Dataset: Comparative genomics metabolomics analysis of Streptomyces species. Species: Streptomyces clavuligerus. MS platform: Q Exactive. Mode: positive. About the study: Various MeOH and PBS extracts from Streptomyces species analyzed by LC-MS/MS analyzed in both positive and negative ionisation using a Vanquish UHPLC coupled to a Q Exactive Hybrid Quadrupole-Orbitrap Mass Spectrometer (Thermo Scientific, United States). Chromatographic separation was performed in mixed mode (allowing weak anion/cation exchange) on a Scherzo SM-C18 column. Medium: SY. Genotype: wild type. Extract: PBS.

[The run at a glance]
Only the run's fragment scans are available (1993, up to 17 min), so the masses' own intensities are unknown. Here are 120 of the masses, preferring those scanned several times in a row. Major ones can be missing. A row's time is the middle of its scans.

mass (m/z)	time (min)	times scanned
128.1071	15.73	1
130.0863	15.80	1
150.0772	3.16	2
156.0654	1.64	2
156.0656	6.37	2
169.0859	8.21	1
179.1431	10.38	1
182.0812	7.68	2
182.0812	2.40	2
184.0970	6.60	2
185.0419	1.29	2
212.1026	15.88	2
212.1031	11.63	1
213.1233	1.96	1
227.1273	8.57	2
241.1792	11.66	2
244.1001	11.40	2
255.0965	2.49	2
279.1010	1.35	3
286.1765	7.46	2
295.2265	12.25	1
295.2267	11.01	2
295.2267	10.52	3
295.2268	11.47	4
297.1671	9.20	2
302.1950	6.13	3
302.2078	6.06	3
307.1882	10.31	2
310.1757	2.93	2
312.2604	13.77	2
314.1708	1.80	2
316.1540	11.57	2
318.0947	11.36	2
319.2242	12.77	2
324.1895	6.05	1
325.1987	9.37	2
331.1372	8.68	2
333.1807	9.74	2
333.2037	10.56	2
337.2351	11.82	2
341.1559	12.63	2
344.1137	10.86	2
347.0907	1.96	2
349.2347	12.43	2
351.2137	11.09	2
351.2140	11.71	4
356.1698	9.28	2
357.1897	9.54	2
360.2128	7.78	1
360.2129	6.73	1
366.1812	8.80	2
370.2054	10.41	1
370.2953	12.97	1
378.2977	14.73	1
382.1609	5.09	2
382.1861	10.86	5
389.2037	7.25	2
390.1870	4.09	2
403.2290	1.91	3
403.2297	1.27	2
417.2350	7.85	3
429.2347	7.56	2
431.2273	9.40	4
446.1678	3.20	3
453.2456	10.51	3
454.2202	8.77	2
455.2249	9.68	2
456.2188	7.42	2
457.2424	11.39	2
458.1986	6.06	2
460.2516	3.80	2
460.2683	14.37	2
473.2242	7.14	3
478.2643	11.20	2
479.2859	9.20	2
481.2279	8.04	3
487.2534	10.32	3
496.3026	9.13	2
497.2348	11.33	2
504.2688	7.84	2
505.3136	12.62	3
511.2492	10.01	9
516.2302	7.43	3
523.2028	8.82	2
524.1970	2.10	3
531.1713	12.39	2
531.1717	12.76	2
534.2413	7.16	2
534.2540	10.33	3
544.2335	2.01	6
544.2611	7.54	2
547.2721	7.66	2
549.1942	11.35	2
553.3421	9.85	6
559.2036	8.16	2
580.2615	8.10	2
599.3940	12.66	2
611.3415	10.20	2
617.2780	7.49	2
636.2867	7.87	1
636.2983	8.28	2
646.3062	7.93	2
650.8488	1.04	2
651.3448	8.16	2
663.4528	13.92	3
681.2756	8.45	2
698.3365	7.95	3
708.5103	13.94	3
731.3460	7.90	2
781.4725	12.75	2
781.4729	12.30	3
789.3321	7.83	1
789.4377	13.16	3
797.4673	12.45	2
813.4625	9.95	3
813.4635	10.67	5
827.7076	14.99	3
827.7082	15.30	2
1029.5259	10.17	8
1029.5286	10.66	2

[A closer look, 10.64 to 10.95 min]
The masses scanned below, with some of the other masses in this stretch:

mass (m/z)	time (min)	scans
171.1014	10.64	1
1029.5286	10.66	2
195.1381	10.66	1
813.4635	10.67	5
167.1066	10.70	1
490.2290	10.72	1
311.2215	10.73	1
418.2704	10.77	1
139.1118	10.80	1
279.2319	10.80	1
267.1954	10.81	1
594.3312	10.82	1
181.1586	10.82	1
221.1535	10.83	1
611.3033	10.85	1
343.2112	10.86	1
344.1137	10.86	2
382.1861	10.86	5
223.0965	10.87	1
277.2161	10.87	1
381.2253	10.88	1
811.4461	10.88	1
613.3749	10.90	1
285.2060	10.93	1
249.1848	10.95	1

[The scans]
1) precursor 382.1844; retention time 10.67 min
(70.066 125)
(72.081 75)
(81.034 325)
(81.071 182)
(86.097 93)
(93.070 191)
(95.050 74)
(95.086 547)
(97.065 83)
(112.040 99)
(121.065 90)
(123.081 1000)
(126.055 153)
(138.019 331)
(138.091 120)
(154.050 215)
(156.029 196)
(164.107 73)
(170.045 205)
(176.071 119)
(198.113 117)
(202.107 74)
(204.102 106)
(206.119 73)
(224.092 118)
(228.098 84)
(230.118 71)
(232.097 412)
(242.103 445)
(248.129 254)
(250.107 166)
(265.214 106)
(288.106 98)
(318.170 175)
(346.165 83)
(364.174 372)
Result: Ion C19H28NO7+, likely [M+H]+ of C19H27NO7; structure open.
Peak assignments:
m/z 346.165 C19H24NO5+ loss of 2 H2O
m/z 318.170 C18H24NO4+ loss of CH2O2 + H2O
m/z 250.107 C13H16NO4+ loss of C6H12O3
m/z 248.129 C14H18NO3+ loss of C5H10O4
m/z 242.103 C11H16NO5+ loss of C8H12O2
m/z 232.097 C13H14NO3+ loss of C6H14O4
m/z 230.118 C14H16NO2+ loss of C5H12O5
m/z 224.092 C11H14NO4+ loss of C8H14O3
m/z 206.119 C12H16NO2+ loss of C7H12O5
m/z 204.102 C12H14NO2+ loss of C7H14O5
m/z 202.107 C9H16NO4+ loss of C10H12O3
m/z 198.113 C10H16NO3+ loss of C9H12O4
m/z 176.071 C10H10NO2+
m/z 170.045 C7H8NO4+
m/z 164.107 C10H14NO+
m/z 156.029 C6H6NO4+
m/z 154.050 C7H8NO3+
m/z 138.091 C8H12NO+
m/z 138.019 C6H4NO3+
m/z 126.055 C6H8NO2+
m/z 123.081 C8H11O+
m/z 121.065 C8H9O+
m/z 112.040 C5H6NO2+
m/z 97.065 C6H9O+
m/z 95.086 C7H11+
m/z 95.050 C6H7O+
m/z 93.070 C7H9+
m/z 86.097 C5H12N+
m/z 81.071 C6H9+
m/z 81.034 C5H5O+
m/z 72.081 C4H10N+
m/z 70.066 C4H8N+

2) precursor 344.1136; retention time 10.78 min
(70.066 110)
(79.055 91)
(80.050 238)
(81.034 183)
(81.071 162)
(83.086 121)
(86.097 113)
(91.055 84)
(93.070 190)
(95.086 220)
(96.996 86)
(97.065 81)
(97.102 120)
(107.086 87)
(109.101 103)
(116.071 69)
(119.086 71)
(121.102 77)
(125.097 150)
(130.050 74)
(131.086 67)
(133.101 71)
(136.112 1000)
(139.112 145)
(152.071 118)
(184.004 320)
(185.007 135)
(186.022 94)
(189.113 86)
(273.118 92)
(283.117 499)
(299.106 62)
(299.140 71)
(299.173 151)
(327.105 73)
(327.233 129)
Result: Low-mass fragments fit 152.071 C8H10NO2+, 139.112 C9H15O+, 136.112 C9H14N+, 133.101 C10H13+, 131.086 C10H11+, 130.050 C5H8NO3+, 125.097 C8H13O+, 121.102 C9H13+, 119.086 C9H11+, 116.071 C5H10NO2+, 109.101 C8H13+, 107.086 C8H11+, 97.102 C7H13+, 97.065 C6H9O+, 95.086 C7H11+, 93.070 C7H9+, 86.097 C5H12N+, 83.086 C6H11+, 81.071 C6H9+, 81.034 C5H5O+, 79.055 C6H7+. Tentative formulas, best first: C13H23NNaO6S+, score 0.11.

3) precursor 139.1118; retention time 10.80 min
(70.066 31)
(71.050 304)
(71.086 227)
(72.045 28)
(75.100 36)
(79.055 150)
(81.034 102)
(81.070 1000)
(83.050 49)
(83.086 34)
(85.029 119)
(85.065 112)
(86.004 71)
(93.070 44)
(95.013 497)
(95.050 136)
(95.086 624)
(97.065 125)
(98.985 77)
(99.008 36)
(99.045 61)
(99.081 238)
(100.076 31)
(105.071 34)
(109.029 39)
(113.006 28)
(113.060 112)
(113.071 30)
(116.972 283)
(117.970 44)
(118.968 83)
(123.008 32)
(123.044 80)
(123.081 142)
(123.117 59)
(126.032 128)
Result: Composition C9H15O+; not identified further.
Peak assignments:
m/z 123.081 C8H11O+ loss of CH4
m/z 99.081 C6H11O+ loss of C3H4
m/z 97.065 C6H9O+ loss of C3H6
m/z 95.086 C7H11+ loss of C2H4O
m/z 95.050 C6H7O+ loss of C3H8
m/z 93.070 C7H9+ loss of C2H6O
m/z 85.065 C5H9O+ loss of C4H6
m/z 83.050 C5H7O+ loss of C4H8
m/z 81.070 C6H9+ loss of C3H6O
m/z 81.034 C5H5O+ loss of C4H10
m/z 79.055 C6H7+ loss of C3H8O
m/z 71.086 C5H11+ loss of C4H4O
m/z 71.050 C4H7O+ loss of C5H8

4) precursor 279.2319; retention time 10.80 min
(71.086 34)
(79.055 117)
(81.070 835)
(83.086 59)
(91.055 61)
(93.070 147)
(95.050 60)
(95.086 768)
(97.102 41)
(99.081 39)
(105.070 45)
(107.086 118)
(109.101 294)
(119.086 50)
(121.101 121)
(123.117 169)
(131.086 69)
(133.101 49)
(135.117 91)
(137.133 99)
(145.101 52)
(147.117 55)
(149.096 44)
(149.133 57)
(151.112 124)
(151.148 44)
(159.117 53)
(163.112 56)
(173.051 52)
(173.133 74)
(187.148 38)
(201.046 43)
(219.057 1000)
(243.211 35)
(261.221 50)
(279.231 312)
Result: Composition C18H31O2+; not identified further.
Peak assignments:
m/z 279.231 precursor
m/z 261.221 C18H29O+ loss of H2O
m/z 163.112 C11H15O+ loss of C7H16O
m/z 151.148 C11H19+ loss of C7H12O2
m/z 151.112 C10H15O+ loss of C8H16O
m/z 149.133 C11H17+ loss of C7H14O2
m/z 149.096 C10H13O+ loss of C8H18O
m/z 147.117 C11H15+ loss of C7H16O2
m/z 145.101 C11H13+
m/z 137.133 C10H17+ loss of C8H14O2
m/z 135.117 C10H15+ loss of C8H16O2
m/z 133.101 C10H13+ loss of C8H18O2
m/z 131.086 C10H11+
m/z 123.117 C9H15+ loss of C9H16O2
m/z 121.101 C9H13+ loss of C9H18O2
m/z 119.086 C9H11+ loss of C9H20O2
m/z 109.101 C8H13+ loss of C10H18O2
m/z 107.086 C8H11+ loss of C10H20O2
m/z 105.070 C8H9+ loss of C10H22O2
m/z 97.102 C7H13+ loss of C11H18O2
m/z 95.086 C7H11+ loss of C11H20O2
m/z 95.050 C6H7O+ loss of C12H24O
m/z 93.070 C7H9+ loss of C11H22O2
m/z 91.055 C7H7+ loss of C11H24O2
m/z 83.086 C6H11+ loss of C12H20O2
m/z 81.070 C6H9+ loss of C12H22O2
m/z 79.055 C6H7+

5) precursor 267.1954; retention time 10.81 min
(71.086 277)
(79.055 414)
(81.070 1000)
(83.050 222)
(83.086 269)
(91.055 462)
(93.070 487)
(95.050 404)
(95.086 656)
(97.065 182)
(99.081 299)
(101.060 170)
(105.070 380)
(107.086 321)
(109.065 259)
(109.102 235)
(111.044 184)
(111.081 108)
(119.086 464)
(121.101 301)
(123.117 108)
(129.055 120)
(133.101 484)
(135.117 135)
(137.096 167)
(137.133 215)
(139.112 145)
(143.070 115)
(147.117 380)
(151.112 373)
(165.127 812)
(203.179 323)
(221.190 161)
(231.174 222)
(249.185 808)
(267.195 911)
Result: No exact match. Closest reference: FA 18:2;O3 ([M+H-2H2O]+ 293.2111), shifted by -26.0157 (-C2H2). (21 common, 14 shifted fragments) Ion formula C16H27O3+. The formula is firmer than the structure.
Peak assignments:
m/z 267.195 precursor
m/z 249.185 C16H25O2+ loss of H2O
m/z 231.174 C16H23O+ loss of 2 H2O
m/z 221.190 C15H25O+ loss of CH2O2
m/z 203.179 C15H23+ loss of CH2O2 + H2O
m/z 151.112 C10H15O+ loss of C6H12O2
m/z 147.117 C11H15+ loss of C5H12O3
m/z 137.096 C9H13O+ loss of C7H14O2
m/z 135.117 C10H15+ loss of C6H12O3
m/z 133.101 C10H13+ loss of C6H14O3
m/z 123.117 C9H15+ loss of C7H12O3
m/z 121.101 C9H13+ loss of C7H14O3
m/z 119.086 C9H11+ loss of C7H16O3
m/z 111.081 C7H11O+ loss of C9H16O2
m/z 109.102 C8H13+ loss of C8H14O3
m/z 109.065 C7H9O+ loss of C9H18O2
m/z 107.086 C8H11+ loss of C8H16O3
m/z 105.070 C8H9+ loss of C8H18O3
m/z 99.081 C6H11O+ loss of C10H16O2
m/z 97.065 C6H9O+ loss of C10H18O2
m/z 95.086 C7H11+ loss of C9H16O3
m/z 95.050 C6H7O+ loss of C10H20O2
m/z 93.070 C7H9+ loss of C9H18O3
m/z 91.055 C7H7+ loss of C9H20O3
m/z 83.086 C6H11+ loss of C10H16O3
m/z 83.050 C5H7O+ loss of C11H20O2
m/z 81.070 C6H9+ loss of C10H18O3
m/z 79.055 C6H7+ loss of C10H20O3
m/z 71.086 C5H11+ loss of C11H16O3

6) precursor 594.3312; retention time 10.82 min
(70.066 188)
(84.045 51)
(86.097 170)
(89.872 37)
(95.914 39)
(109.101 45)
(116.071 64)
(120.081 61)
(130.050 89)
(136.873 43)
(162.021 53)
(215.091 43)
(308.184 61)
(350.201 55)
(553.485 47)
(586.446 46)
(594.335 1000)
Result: Low-mass fragments fit 130.050 C5H8NO3+, 120.081 C8H10N+, 116.071 C5H10NO2+, 109.101 C8H13+, 86.097 C5H12N+, 84.045 C4H6NO+. Possible markers: 120.081 (phenylalanine immonium), 86.097 (leucine or isoleucine immonium), 84.045 (glutamate or glutamine fragment).

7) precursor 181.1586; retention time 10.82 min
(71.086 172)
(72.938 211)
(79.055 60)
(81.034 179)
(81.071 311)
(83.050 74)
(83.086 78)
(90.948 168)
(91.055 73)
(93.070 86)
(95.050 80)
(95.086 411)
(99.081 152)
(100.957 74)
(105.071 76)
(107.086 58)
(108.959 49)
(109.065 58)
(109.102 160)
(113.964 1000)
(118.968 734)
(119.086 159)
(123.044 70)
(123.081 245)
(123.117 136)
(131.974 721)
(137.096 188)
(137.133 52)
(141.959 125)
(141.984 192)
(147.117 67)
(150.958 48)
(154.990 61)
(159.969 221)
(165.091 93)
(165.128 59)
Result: Ion C12H21O+, likely [M+H]+ of C12H20O; structure open. Some main peaks are unassigned, so the spectrum may be mixed.

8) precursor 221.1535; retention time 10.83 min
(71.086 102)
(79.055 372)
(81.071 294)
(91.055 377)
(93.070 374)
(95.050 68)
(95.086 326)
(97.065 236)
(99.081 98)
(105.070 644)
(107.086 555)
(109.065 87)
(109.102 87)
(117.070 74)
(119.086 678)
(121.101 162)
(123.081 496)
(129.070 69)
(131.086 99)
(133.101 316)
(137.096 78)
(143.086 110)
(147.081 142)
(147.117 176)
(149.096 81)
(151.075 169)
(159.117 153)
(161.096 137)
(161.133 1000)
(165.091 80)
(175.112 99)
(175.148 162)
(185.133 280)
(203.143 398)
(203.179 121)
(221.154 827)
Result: Composition C14H21O2+; not identified further.
Peak assignments:
m/z 221.154 precursor
m/z 203.143 C14H19O+ loss of H2O
m/z 185.133 C14H17+ loss of 2 H2O
m/z 175.148 C13H19+ loss of CH2O2
m/z 175.112 C12H15O+ loss of C2H6O
m/z 165.091 C10H13O2+ loss of C4H8
m/z 161.133 C12H17+ loss of C2H4O2
m/z 161.096 C11H13O+ loss of C3H8O
m/z 159.117 C12H15+ loss of C2H6O2
m/z 151.075 C9H11O2+ loss of C5H10
m/z 149.096 C10H13O+ loss of C4H8O
m/z 147.117 C11H15+ loss of C3H6O2
m/z 147.081 C10H11O+ loss of C4H10O
m/z 143.086 C11H11+
m/z 137.096 C9H13O+ loss of C5H8O
m/z 133.101 C10H13+ loss of C4H8O2
m/z 131.086 C10H11+ loss of C4H10O2
m/z 123.081 C8H11O+ loss of C6H10O
m/z 121.101 C9H13+ loss of C5H8O2
m/z 119.086 C9H11+ loss of C5H10O2
m/z 117.070 C9H9+ loss of C5H12O2
m/z 109.102 C8H13+ loss of C6H8O2
m/z 109.065 C7H9O+ loss of C7H12O
m/z 107.086 C8H11+ loss of C6H10O2
m/z 105.070 C8H9+ loss of C6H12O2
m/z 99.081 C6H11O+ loss of C8H10O
m/z 97.065 C6H9O+ loss of C8H12O
m/z 95.086 C7H11+ loss of C7H10O2
m/z 95.050 C6H7O+ loss of C8H14O
m/z 93.070 C7H9+ loss of C7H12O2
m/z 91.055 C7H7+ loss of C7H14O2
m/z 81.071 C6H9+ loss of C8H12O2
m/z 79.055 C6H7+ loss of C8H14O2
m/z 71.086 C5H11+ loss of C9H10O2

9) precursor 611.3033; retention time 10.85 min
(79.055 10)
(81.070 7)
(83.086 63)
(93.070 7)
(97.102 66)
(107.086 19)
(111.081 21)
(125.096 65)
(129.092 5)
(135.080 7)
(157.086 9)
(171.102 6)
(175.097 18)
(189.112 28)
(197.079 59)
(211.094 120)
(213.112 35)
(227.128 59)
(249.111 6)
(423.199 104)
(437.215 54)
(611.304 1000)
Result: Ion formula probably C29H48NaO12+.
Peak assignments:
m/z 611.304 precursor
m/z 437.215 C21H34NaO8+ loss of C8H14O4
m/z 423.199 C20H32NaO8+ loss of C9H16O4
m/z 249.111 C12H18NaO4+
m/z 227.128 C12H19O4+
m/z 213.112 C11H17O4+
m/z 211.094 C9H16NaO4+
m/z 197.079 C8H14NaO4+
m/z 189.112 C9H17O4+
m/z 175.097 C8H15O4+
m/z 171.102 C9H15O3+
m/z 157.086 C8H13O3+
m/z 135.080 C9H11O+
m/z 129.092 C7H13O2+
m/z 125.096 C8H13O+
m/z 111.081 C7H11O+
m/z 107.086 C8H11+
m/z 97.102 C7H13+
m/z 93.070 C7H9+
m/z 83.086 C6H11+
m/z 81.070 C6H9+
m/z 79.055 C6H7+

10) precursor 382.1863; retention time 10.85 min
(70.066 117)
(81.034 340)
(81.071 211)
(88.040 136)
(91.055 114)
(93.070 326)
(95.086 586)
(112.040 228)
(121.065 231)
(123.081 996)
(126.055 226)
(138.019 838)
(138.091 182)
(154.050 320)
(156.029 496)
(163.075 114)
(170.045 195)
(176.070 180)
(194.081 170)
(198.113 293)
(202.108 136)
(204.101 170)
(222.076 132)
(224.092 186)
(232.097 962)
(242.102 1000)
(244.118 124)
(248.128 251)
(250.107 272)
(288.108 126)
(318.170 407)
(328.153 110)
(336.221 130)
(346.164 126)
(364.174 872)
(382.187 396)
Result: Ion C19H28NO7+, likely [M+H]+ of C19H27NO7; structure open.
Peak assignments:
m/z 382.187 precursor
m/z 328.153 C16H24O7+•
m/z 318.170 C18H24NO4+ loss of CH2O2 + H2O
m/z 288.108 C12H18NO7+ loss of C7H10
m/z 250.107 C13H16NO4+ loss of C6H12O3
m/z 248.128 C14H18NO3+ loss of C5H10O4
m/z 244.118 C11H18NO5+ loss of C8H10O2
m/z 242.102 C11H16NO5+ loss of C8H12O2
m/z 232.097 C13H14NO3+ loss of C6H14O4
m/z 224.092 C11H14NO4+ loss of C8H14O3
m/z 222.076 C11H12NO4+ loss of C8H16O3
m/z 202.108 C9H16NO4+ loss of C10H12O3
m/z 198.113 C10H16NO3+ loss of C9H12O4
m/z 194.081 C10H12NO3+ loss of C9H16O4
m/z 176.070 C10H10NO2+
m/z 170.045 C7H8NO4+
m/z 163.075 C10H11O2+
m/z 156.029 C6H6NO4+
m/z 154.050 C7H8NO3+
m/z 138.091 C8H12NO+
m/z 138.019 C6H4NO3+
m/z 126.055 C6H8NO2+
m/z 123.081 C8H11O+
m/z 121.065 C8H9O+
m/z 112.040 C5H6NO2+
m/z 95.086 C7H11+
m/z 93.070 C7H9+
m/z 91.055 C7H7+
m/z 88.040 C3H6NO2+
m/z 81.071 C6H9+
m/z 81.034 C5H5O+
m/z 70.066 C4H8N+

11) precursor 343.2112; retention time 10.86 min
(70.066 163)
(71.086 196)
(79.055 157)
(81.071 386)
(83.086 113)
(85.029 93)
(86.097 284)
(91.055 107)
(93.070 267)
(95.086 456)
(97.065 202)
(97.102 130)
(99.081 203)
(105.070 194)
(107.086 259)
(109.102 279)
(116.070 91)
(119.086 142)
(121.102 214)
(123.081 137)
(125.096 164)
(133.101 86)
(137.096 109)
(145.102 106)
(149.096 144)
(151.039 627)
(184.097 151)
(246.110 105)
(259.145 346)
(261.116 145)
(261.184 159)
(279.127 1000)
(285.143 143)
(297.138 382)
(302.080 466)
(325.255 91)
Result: Low-mass fragments fit 149.096 C10H13O+, 145.102 C11H13+, 133.101 C10H13+, 125.096 C8H13O+, 123.081 C8H11O+, 121.102 C9H13+, 119.086 C9H11+, 109.102 C8H13+, 107.086 C8H11+, 105.070 C8H9+, 99.081 C6H11O+, 97.065 C6H9O+, 95.086 C7H11+, 93.070 C7H9+, 86.097 C5H12N+, 85.029 C4H5O2+, 83.086 C6H11+, 81.071 C6H9+, 79.055 C6H7+. Possible markers: 86.097 (leucine or isoleucine immonium).

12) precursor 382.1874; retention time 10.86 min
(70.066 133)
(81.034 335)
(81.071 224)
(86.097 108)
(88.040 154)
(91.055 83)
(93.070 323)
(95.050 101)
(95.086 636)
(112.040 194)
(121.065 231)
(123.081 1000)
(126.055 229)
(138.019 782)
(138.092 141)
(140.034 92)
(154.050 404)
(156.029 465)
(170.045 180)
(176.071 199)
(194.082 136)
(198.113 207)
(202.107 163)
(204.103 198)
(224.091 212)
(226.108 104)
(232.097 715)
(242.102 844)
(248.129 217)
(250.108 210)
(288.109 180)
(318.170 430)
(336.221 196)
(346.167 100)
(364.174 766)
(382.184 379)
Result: Ion C19H28NO7+, likely [M+H]+ of C19H27NO7; structure open.
Peak assignments:
m/z 382.184 precursor
m/z 318.170 C18H24NO4+ loss of CH2O2 + H2O
m/z 288.109 C12H18NO7+ loss of C7H10
m/z 250.108 C13H16NO4+ loss of C6H12O3
m/z 248.129 C14H18NO3+ loss of C5H10O4
m/z 242.102 C11H16NO5+ loss of C8H12O2
m/z 232.097 C13H14NO3+ loss of C6H14O4
m/z 226.108 C11H16NO4+ loss of C8H12O3
m/z 224.091 C11H14NO4+ loss of C8H14O3
m/z 204.103 C12H14NO2+ loss of C7H14O5
m/z 198.113 C10H16NO3+ loss of C9H12O4
m/z 194.082 C10H12NO3+ loss of C9H16O4
m/z 176.071 C10H10NO2+
m/z 170.045 C7H8NO4+
m/z 156.029 C6H6NO4+
m/z 154.050 C7H8NO3+
m/z 140.034 C6H6NO3+
m/z 138.092 C8H12NO+
m/z 138.019 C6H4NO3+
m/z 126.055 C6H8NO2+
m/z 123.081 C8H11O+
m/z 121.065 C8H9O+
m/z 112.040 C5H6NO2+
m/z 95.086 C7H11+
m/z 95.050 C6H7O+
m/z 93.070 C7H9+
m/z 91.055 C7H7+
m/z 88.040 C3H6NO2+
m/z 86.097 C5H12N+
m/z 81.071 C6H9+
m/z 81.034 C5H5O+
m/z 70.066 C4H8N+

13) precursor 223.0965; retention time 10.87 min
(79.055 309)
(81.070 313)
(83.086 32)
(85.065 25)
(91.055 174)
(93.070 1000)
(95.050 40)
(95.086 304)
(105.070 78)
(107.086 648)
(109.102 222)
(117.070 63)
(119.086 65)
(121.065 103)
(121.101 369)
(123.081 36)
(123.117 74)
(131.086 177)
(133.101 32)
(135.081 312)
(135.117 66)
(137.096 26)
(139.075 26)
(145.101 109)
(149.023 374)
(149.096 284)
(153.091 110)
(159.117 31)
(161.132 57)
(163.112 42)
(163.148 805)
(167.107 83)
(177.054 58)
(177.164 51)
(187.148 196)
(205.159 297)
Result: Ion C12H15O4+, likely [M+H]+ of C12H14O4; structure open.
Chance of each structure for C12H14O4 [M+H]+:
Diethyl phthalate, CCOC(=O)c1ccccc1C(=O)OCC: 0.26
something else: 0.74
Peak assignments:
m/z 177.054 C10H9O3+ loss of C2H6O
m/z 167.107 C10H15O2+ loss of C2O2
m/z 153.091 C9H13O2+ loss of C3H2O2
m/z 149.096 C10H13O+ loss of C2H2O3
m/z 149.023 C8H5O3+ loss of C4H10O
m/z 145.101 C11H13+ loss of CH2O4
m/z 135.117 C10H15+ loss of C2O4
m/z 135.081 C9H11O+ loss of C3H4O3
m/z 131.086 C10H11+ loss of C2H4O4
m/z 123.117 C9H15+ loss of C3O4
m/z 121.101 C9H13+ loss of C3H2O4
m/z 121.065 C8H9O+ loss of C4H6O3
m/z 119.086 C9H11+ loss of C3H4O4
m/z 117.070 C9H9+ loss of C3H6O4
m/z 109.102 C8H13+ loss of C4H2O4
m/z 107.086 C8H11+ loss of C4H4O4
m/z 105.070 C8H9+ loss of C4H6O4
m/z 95.086 C7H11+ loss of C5H4O4
m/z 95.050 C6H7O+ loss of C6H8O3
m/z 93.070 C7H9+ loss of C5H6O4
m/z 91.055 C7H7+ loss of C5H8O4
m/z 81.070 C6H9+ loss of C6H6O4
m/z 79.055 C6H7+ loss of C6H8O4

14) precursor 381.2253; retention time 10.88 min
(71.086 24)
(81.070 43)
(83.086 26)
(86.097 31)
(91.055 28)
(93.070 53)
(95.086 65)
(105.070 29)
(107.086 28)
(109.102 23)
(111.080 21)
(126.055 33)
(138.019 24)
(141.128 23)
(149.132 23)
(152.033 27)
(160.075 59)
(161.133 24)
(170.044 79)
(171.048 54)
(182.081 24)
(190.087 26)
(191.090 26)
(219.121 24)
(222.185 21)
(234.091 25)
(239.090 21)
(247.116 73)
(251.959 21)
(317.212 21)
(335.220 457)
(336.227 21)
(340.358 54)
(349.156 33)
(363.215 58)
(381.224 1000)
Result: Precursor loses H2O to 363.215, CH2O2 to 335.220. Low-mass fragments fit 161.133 C12H17+, 149.132 C11H17+, 141.128 C9H17O+, 126.055 C6H8NO2+, 107.086 C8H11+, 105.070 C8H9+, 95.086 C7H11+, 93.070 C7H9+, 91.055 C7H7+, 86.097 C5H12N+, 83.086 C6H11+, 81.070 C6H9+, 71.086 C5H11+.

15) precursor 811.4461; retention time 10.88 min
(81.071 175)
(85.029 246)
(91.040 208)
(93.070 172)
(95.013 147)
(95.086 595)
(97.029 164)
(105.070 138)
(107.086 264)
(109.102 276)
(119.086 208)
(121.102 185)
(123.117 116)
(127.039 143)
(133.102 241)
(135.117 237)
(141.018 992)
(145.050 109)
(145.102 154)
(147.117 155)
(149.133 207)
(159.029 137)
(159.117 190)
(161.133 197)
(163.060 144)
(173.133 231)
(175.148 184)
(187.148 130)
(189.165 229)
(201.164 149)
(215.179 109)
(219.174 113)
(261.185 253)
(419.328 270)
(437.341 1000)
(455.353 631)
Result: Spinasaponin B, CC1(C)CCC2(C(=O)O)CCC3(C)C(=CCC4C5(C)CCC(OC6OC(C(=O)O)C(O)C(OC7OC(CO)C(O)C(O)C7O)C6O)C(C)(CO)C5CCC43C)C2C1 or a close isomer (C42H66O15, [M+H]+). Likely class: Prenol lipids.
Peak assignments:
m/z 455.353 C30H47O3+
m/z 437.341 C30H45O2+
m/z 261.185 C17H25O2+
m/z 219.174 C15H23O+
m/z 215.179 C16H23+
m/z 201.164 C15H21+
m/z 189.165 C14H21+
m/z 187.148 C14H19+
m/z 175.148 C13H19+
m/z 173.133 C13H17+
m/z 163.060 C6H11O5+
m/z 161.133 C12H17+
m/z 159.117 C12H15+
m/z 159.029 C6H7O5+
m/z 149.133 C11H17+
m/z 147.117 C11H15+
m/z 145.102 C11H13+
m/z 145.050 C6H9O4+
m/z 141.018 C6H5O4+
m/z 135.117 C10H15+
m/z 133.102 C10H13+
m/z 127.039 C6H7O3+
m/z 123.117 C9H15+
m/z 121.102 C9H13+
m/z 119.086 C9H11+
m/z 109.102 C8H13+
m/z 107.086 C8H11+
m/z 105.070 C8H9+
m/z 97.029 C5H5O2+
m/z 95.086 C7H11+
m/z 95.013 C5H3O2+
m/z 93.070 C7H9+
m/z 91.040 C3H7O3+
m/z 85.029 C4H5O2+
m/z 81.071 C6H9+

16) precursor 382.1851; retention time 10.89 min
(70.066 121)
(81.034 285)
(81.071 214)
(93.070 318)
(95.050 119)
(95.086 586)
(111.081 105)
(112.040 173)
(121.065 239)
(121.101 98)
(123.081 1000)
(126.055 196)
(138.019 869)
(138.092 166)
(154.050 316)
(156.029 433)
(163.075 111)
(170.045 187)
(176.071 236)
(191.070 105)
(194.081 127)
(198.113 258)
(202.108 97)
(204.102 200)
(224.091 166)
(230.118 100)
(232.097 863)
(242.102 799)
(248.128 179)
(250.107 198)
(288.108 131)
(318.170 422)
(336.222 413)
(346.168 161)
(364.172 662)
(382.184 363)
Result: Ion C19H28NO7+, likely [M+H]+ of C19H27NO7; structure open.
Peak assignments:
m/z 382.184 precursor
m/z 318.170 C18H24NO4+ loss of CH2O2 + H2O
m/z 288.108 C12H18NO7+ loss of C7H10
m/z 250.107 C13H16NO4+ loss of C6H12O3
m/z 248.128 C14H18NO3+ loss of C5H10O4
m/z 242.102 C11H16NO5+ loss of C8H12O2
m/z 232.097 C13H14NO3+ loss of C6H14O4
m/z 230.118 C14H16NO2+ loss of C5H12O5
m/z 204.102 C12H14NO2+ loss of C7H14O5
m/z 202.108 C9H16NO4+ loss of C10H12O3
m/z 198.113 C10H16NO3+ loss of C9H12O4
m/z 194.081 C10H12NO3+ loss of C9H16O4
m/z 191.070 C11H11O3+ loss of C8H17NO4
m/z 176.071 C10H10NO2+
m/z 170.045 C7H8NO4+
m/z 163.075 C10H11O2+
m/z 156.029 C6H6NO4+
m/z 154.050 C7H8NO3+
m/z 138.092 C8H12NO+
m/z 138.019 C6H4NO3+
m/z 126.055 C6H8NO2+
m/z 123.081 C8H11O+
m/z 121.101 C9H13+
m/z 121.065 C8H9O+
m/z 112.040 C5H6NO2+
m/z 111.081 C7H11O+
m/z 95.086 C7H11+
m/z 95.050 C6H7O+
m/z 93.070 C7H9+
m/z 81.071 C6H9+
m/z 81.034 C5H5O+
m/z 70.066 C4H8N+

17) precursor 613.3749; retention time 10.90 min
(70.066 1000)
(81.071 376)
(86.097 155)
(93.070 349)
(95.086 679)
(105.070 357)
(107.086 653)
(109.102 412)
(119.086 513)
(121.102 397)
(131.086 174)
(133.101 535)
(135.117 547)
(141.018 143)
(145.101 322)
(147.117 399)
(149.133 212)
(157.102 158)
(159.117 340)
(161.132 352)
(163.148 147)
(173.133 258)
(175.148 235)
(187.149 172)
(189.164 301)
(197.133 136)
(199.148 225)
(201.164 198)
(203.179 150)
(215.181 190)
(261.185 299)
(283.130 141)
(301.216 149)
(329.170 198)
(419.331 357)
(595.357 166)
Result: Low-mass fragments fit 173.133 C13H17+, 163.148 C12H19+, 159.117 C12H15+, 157.102 C12H13+, 149.133 C11H17+, 145.101 C11H13+, 141.018 C6H5O4+, 135.117 C10H15+, 133.101 C10H13+, 131.086 C10H11+, 121.102 C9H13+, 119.086 C9H11+, 109.102 C8H13+, 107.086 C8H11+, 105.070 C8H9+, 95.086 C7H11+, 93.070 C7H9+, 86.097 C5H12N+, 81.071 C6H9+. Possible markers: 86.097 (leucine or isoleucine immonium).

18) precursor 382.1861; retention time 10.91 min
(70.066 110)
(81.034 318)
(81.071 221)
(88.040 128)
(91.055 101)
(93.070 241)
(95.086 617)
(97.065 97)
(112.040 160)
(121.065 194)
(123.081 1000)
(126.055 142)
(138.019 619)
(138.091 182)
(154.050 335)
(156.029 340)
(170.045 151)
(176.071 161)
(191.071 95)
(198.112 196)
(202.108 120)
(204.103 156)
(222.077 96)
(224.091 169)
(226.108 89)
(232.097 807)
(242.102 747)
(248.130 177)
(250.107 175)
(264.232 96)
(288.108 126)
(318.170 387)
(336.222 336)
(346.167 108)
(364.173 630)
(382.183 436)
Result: Ion C19H28NO7+, likely [M+H]+ of C19H27NO7; structure open.
Peak assignments:
m/z 382.183 precursor
m/z 318.170 C18H24NO4+ loss of CH2O2 + H2O
m/z 288.108 C12H18NO7+ loss of C7H10
m/z 250.107 C13H16NO4+ loss of C6H12O3
m/z 242.102 C11H16NO5+ loss of C8H12O2
m/z 232.097 C13H14NO3+ loss of C6H14O4
m/z 226.108 C11H16NO4+ loss of C8H12O3
m/z 224.091 C11H14NO4+ loss of C8H14O3
m/z 222.077 C11H12NO4+ loss of C8H16O3
m/z 204.103 C12H14NO2+ loss of C7H14O5
m/z 202.108 C9H16NO4+ loss of C10H12O3
m/z 198.112 C10H16NO3+ loss of C9H12O4
m/z 191.071 C11H11O3+ loss of C8H17NO4
m/z 176.071 C10H10NO2+
m/z 170.045 C7H8NO4+
m/z 156.029 C6H6NO4+
m/z 154.050 C7H8NO3+
m/z 138.091 C8H12NO+
m/z 138.019 C6H4NO3+
m/z 126.055 C6H8NO2+
m/z 123.081 C8H11O+
m/z 121.065 C8H9O+
m/z 112.040 C5H6NO2+
m/z 97.065 C6H9O+
m/z 95.086 C7H11+
m/z 93.070 C7H9+
m/z 91.055 C7H7+
m/z 88.040 C3H6NO2+
m/z 81.071 C6H9+
m/z 81.034 C5H5O+
m/z 70.066 C4H8N+

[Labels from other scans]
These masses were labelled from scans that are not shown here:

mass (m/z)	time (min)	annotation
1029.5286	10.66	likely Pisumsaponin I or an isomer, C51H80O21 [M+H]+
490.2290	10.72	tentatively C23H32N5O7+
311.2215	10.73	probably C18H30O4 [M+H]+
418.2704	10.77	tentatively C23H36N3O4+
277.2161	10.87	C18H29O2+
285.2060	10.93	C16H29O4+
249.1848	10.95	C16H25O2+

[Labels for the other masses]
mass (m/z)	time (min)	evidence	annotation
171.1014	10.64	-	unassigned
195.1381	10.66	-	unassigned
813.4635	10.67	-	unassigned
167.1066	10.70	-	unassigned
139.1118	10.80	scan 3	C9H15O+
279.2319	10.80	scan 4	C18H31O2+
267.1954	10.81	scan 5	C16H27O3+
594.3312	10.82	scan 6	unassigned
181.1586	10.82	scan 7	probably C12H20O [M+H]+ (the spectrum may be mixed)
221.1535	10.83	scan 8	C14H21O2+
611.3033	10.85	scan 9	tentatively C29H48NaO12+
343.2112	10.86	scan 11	unassigned
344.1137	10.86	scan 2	unassigned
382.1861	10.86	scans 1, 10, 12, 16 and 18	probably C19H27NO7 [M+H]+
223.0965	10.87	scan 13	probably C12H14O4 [M+H]+
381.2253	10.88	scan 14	unassigned
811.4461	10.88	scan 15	Spinasaponin B or an isomer, C42H66O15 [M+H]+
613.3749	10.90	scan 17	unassigned